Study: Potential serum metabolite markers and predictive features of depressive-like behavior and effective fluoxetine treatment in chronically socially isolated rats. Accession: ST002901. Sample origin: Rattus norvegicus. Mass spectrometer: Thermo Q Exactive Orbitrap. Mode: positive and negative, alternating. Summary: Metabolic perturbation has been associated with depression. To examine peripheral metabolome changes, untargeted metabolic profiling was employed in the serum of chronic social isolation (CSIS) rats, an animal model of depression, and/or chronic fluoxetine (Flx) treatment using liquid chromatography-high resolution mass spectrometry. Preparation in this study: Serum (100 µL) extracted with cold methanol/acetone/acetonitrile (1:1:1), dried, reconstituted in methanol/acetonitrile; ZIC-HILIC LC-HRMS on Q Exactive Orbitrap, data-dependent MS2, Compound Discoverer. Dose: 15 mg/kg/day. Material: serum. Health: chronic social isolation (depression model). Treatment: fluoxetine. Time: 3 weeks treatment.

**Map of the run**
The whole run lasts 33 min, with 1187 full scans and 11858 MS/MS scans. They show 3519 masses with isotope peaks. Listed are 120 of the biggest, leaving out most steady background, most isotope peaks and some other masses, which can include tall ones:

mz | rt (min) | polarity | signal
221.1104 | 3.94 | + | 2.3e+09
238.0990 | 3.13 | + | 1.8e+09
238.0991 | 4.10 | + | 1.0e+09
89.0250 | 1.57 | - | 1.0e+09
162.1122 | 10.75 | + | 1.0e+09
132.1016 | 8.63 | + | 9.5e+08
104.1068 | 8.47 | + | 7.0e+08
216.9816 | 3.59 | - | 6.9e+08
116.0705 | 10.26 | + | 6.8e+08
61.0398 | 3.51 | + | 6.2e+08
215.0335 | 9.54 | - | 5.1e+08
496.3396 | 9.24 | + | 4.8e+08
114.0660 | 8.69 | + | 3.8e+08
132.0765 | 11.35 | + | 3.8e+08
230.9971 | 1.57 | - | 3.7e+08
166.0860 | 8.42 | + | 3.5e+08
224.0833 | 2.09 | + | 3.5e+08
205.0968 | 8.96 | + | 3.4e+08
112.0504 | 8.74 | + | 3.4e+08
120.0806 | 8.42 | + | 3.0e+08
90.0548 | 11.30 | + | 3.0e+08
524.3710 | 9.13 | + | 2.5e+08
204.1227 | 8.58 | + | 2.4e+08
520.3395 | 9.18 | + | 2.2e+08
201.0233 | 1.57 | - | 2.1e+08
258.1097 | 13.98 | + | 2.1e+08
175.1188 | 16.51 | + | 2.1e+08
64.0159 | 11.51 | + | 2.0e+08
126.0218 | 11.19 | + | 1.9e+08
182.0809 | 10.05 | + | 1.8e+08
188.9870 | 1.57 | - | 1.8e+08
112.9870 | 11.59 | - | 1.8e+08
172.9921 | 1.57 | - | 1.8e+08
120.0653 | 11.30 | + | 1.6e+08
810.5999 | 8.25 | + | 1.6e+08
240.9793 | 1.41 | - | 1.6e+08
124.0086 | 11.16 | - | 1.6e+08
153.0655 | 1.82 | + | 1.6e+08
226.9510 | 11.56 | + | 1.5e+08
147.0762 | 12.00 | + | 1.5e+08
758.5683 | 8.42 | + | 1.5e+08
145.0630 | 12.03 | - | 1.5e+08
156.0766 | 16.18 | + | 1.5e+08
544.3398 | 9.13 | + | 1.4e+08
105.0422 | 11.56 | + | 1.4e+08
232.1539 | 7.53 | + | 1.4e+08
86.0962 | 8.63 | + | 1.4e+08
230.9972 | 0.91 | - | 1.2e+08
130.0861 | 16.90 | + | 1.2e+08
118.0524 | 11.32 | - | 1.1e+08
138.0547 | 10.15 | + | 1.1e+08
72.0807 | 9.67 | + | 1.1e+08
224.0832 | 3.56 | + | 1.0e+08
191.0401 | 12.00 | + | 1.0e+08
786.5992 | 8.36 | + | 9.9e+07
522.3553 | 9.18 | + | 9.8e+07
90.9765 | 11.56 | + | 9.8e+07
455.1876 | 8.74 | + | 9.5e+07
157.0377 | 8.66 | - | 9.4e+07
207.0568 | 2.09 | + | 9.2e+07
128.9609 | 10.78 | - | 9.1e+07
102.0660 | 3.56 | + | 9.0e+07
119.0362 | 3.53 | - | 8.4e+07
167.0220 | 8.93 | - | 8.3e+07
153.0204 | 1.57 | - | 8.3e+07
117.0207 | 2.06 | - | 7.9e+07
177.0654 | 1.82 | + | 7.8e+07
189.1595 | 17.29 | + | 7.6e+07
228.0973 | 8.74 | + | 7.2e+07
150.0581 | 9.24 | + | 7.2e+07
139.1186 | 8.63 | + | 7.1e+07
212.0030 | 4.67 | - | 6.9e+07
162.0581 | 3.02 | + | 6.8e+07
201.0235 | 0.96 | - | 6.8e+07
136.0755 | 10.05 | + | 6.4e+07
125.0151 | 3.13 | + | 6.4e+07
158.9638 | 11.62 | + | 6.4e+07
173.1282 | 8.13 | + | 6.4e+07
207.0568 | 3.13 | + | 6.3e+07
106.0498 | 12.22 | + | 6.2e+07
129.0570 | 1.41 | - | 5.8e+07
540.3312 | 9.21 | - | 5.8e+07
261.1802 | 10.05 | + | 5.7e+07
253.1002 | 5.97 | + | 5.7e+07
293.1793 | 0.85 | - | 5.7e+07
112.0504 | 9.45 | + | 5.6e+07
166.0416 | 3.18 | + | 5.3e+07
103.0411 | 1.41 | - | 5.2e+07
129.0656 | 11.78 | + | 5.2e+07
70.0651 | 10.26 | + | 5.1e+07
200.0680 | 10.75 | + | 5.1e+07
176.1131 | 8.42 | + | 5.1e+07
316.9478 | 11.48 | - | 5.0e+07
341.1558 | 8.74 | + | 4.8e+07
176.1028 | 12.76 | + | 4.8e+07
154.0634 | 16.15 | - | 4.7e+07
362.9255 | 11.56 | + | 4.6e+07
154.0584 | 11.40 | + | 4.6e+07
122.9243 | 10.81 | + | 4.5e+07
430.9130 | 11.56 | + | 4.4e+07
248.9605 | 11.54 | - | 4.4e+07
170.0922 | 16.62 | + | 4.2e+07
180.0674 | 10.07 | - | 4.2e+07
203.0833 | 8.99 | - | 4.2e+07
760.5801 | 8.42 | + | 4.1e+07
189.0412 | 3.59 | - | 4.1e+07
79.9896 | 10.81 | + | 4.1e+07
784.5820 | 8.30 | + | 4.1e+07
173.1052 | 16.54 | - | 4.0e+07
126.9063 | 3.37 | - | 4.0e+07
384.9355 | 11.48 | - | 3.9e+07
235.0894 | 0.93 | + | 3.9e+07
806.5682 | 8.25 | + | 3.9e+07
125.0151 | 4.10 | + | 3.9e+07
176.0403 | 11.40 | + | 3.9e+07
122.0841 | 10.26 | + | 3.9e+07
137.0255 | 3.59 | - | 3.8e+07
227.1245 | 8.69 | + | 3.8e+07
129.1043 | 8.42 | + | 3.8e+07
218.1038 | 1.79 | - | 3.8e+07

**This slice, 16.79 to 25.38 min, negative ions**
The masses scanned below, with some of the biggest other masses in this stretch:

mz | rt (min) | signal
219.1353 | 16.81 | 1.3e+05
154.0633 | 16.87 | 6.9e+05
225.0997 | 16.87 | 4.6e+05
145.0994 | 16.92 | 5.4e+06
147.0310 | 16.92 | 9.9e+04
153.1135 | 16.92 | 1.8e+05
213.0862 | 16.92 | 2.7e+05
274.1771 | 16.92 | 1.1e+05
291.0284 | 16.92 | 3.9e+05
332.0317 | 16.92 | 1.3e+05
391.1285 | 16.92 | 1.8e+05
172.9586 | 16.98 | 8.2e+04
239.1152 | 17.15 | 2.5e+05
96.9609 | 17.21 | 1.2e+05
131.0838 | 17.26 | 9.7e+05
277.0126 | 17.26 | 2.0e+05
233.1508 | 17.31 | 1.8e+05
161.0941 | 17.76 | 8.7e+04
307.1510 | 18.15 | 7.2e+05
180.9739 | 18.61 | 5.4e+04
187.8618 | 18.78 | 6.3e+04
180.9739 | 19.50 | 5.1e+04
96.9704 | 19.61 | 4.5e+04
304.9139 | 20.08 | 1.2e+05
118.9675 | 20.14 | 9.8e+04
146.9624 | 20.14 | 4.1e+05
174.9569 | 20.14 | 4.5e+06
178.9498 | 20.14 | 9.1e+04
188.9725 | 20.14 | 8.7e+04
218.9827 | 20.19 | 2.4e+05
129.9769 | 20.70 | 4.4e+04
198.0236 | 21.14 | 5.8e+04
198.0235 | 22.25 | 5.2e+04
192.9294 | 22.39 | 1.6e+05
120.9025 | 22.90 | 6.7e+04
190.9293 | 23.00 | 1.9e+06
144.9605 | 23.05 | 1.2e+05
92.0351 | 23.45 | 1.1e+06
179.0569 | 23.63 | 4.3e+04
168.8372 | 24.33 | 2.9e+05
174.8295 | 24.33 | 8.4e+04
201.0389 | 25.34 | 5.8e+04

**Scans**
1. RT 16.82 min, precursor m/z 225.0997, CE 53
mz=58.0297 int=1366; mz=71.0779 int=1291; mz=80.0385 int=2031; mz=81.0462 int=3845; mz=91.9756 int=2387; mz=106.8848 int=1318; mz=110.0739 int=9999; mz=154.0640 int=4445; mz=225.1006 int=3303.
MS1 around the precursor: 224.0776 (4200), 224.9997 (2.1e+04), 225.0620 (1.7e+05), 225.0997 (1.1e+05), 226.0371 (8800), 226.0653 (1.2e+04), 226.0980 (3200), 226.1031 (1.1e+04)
[M-H]- of C9H14N4O3, probably Carnosine, NCCC(=O)NC(Cc1cnc[nH]1)C(=O)O. The spectrum may be mixed.
Fragment ions:
225.1006 C9H13N4O3- precursor
81.0462 C4H5N2- (*Cc1cnc[nH]1)
80.0385 C4H4N2-•
58.0297 C2H4NO-
Candidates for C9H14N4O3 [M-H]-, with the chance of each:
Carnosine, NCCC(=O)NC(Cc1cnc[nH]1)C(=O)O: 0.85
something else: 0.15

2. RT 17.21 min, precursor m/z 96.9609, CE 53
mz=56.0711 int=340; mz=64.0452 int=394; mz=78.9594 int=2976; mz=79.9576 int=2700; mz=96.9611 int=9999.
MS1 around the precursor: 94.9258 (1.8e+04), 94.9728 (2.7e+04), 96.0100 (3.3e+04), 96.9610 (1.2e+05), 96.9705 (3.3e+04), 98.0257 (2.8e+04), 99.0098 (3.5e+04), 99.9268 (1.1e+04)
Reads as inorganic or metal-containing ion.

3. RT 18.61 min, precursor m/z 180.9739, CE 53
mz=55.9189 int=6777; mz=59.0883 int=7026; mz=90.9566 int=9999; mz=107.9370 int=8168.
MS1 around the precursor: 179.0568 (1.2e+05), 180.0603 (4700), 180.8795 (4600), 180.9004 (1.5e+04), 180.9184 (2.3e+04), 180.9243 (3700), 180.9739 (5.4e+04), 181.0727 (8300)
Reads as inorganic or metal-containing ion. The spectrum may be mixed.

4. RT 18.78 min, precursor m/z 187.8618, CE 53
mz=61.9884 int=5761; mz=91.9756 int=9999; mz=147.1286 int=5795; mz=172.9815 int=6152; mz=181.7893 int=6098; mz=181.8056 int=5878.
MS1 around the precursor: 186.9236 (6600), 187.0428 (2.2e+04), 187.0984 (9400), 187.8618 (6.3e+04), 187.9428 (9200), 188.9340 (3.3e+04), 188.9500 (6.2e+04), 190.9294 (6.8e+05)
Reads as inorganic or metal-containing ion.

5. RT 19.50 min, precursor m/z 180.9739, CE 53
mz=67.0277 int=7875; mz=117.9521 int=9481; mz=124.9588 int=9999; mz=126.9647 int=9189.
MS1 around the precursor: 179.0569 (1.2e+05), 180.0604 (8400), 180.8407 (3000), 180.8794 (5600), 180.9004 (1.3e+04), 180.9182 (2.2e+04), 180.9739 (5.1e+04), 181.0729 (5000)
Reads as inorganic or metal-containing ion.

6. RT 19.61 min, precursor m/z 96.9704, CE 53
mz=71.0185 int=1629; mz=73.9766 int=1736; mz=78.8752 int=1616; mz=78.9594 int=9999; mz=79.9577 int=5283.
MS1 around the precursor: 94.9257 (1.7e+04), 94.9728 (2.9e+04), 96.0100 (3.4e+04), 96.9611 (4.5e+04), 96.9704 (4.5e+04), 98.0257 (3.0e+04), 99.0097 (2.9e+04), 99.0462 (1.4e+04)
Reads as inorganic or metal-containing ion.

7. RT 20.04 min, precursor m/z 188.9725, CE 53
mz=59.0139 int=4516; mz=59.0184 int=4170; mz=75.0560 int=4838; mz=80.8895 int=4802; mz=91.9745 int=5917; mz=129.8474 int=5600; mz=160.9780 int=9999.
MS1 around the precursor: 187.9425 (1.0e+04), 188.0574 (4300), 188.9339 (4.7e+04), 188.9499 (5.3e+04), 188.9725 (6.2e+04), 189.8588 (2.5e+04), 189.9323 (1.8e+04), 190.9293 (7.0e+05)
Reads as inorganic or metal-containing ion. The spectrum may be mixed.

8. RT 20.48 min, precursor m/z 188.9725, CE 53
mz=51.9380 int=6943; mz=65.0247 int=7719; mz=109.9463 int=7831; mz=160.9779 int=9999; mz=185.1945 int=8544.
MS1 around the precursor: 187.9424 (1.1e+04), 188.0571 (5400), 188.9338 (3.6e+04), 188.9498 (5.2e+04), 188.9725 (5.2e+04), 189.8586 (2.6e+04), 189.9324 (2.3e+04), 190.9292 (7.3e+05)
Reads as inorganic or metal-containing ion. The spectrum may be mixed.

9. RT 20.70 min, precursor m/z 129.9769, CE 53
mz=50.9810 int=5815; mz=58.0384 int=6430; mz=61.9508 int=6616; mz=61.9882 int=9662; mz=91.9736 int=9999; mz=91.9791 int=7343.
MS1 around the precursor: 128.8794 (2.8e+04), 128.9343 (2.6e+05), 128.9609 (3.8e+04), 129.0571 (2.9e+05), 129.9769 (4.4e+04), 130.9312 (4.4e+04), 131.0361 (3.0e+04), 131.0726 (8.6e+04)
Reads as inorganic or metal-containing ion. The spectrum may be mixed.

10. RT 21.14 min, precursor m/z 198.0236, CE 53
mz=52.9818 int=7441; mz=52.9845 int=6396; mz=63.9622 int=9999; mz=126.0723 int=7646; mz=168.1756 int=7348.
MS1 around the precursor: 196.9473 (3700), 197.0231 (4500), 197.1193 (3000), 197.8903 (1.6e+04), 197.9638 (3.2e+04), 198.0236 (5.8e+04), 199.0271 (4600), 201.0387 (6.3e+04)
Reads as inorganic or metal-containing ion.

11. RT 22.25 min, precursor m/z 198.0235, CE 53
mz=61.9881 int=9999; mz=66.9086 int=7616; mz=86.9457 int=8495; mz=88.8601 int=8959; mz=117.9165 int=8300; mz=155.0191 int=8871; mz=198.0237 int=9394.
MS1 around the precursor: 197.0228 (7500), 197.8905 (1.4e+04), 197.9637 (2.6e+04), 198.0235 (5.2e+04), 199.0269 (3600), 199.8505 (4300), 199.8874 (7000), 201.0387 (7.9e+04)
Reads as inorganic or metal-containing ion.

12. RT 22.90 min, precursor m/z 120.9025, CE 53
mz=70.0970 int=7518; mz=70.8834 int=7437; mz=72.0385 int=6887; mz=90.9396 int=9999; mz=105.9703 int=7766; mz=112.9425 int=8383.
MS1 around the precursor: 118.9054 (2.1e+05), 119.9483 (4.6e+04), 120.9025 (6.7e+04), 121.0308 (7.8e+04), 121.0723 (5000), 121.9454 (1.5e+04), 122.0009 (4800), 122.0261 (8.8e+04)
Reads as inorganic or metal-containing ion. The spectrum may be mixed.

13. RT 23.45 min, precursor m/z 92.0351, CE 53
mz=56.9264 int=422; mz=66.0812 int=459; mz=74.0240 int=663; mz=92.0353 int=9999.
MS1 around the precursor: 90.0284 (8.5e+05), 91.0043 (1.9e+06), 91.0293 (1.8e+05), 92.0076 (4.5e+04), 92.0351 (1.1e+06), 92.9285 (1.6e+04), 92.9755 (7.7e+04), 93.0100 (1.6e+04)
Ion formula probably C2H6NO3-.

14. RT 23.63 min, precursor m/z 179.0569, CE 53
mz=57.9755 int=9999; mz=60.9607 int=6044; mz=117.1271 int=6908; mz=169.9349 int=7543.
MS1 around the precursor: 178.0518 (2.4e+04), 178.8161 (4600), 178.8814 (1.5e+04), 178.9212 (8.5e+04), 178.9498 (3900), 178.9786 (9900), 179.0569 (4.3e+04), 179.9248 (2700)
Ion formula probably C7H7N4O2-. Much of the strong signal is not assigned to this ion. The spectrum may be mixed.

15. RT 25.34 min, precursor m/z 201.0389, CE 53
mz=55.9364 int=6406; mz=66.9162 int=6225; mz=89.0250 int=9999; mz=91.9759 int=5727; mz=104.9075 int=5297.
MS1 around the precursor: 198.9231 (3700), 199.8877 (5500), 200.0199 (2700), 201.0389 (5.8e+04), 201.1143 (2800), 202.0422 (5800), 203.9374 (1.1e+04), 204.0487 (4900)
Reads as inorganic or metal-containing ion.

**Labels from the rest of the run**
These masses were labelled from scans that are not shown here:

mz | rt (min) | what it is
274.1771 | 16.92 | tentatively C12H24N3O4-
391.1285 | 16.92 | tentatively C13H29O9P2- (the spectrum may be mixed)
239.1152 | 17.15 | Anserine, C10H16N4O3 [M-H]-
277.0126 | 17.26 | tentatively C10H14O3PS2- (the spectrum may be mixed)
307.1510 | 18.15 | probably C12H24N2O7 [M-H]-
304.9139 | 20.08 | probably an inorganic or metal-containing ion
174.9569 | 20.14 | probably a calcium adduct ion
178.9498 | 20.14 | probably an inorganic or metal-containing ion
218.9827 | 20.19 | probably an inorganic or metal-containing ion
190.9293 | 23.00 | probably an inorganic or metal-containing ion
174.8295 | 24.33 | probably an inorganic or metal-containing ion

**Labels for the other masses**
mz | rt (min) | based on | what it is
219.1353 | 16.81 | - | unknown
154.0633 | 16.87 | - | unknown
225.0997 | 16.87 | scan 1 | likely Carnosine, C9H14N4O3 [M-H]- (the spectrum may be mixed)
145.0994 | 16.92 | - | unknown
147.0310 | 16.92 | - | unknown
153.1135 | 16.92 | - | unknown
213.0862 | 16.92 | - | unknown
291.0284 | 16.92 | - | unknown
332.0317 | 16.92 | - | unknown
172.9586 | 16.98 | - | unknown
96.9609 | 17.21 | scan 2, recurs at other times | probably an inorganic or metal-containing ion (perhaps background, or a peak's tail)
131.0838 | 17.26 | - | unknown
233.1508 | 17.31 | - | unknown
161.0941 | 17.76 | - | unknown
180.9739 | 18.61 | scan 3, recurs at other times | probably an inorganic or metal-containing ion (perhaps background, or a peak's tail)
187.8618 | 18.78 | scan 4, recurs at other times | probably an inorganic or metal-containing ion (perhaps background, or a peak's tail)
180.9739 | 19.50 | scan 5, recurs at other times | probably an inorganic or metal-containing ion (perhaps background, or a peak's tail)
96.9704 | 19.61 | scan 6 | probably an inorganic or metal-containing ion
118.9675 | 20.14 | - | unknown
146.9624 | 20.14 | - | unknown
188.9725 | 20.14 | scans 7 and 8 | probably an inorganic or metal-containing ion
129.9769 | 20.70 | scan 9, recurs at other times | probably an inorganic or metal-containing ion (perhaps background, or a peak's tail)
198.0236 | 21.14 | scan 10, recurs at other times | probably an inorganic or metal-containing ion (perhaps background, or a peak's tail)
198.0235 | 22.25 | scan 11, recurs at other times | probably an inorganic or metal-containing ion (perhaps background, or a peak's tail)
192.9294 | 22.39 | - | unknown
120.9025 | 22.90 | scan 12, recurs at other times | probably an inorganic or metal-containing ion (perhaps background, or a peak's tail)
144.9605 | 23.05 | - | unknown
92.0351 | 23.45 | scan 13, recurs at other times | tentatively C2H6NO3- (perhaps background, or a peak's tail)
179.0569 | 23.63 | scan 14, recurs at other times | tentatively C7H7N4O2- (the spectrum may be mixed) (perhaps background, or a peak's tail)
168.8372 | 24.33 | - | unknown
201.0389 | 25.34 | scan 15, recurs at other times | probably an inorganic or metal-containing ion (perhaps background, or a peak's tail)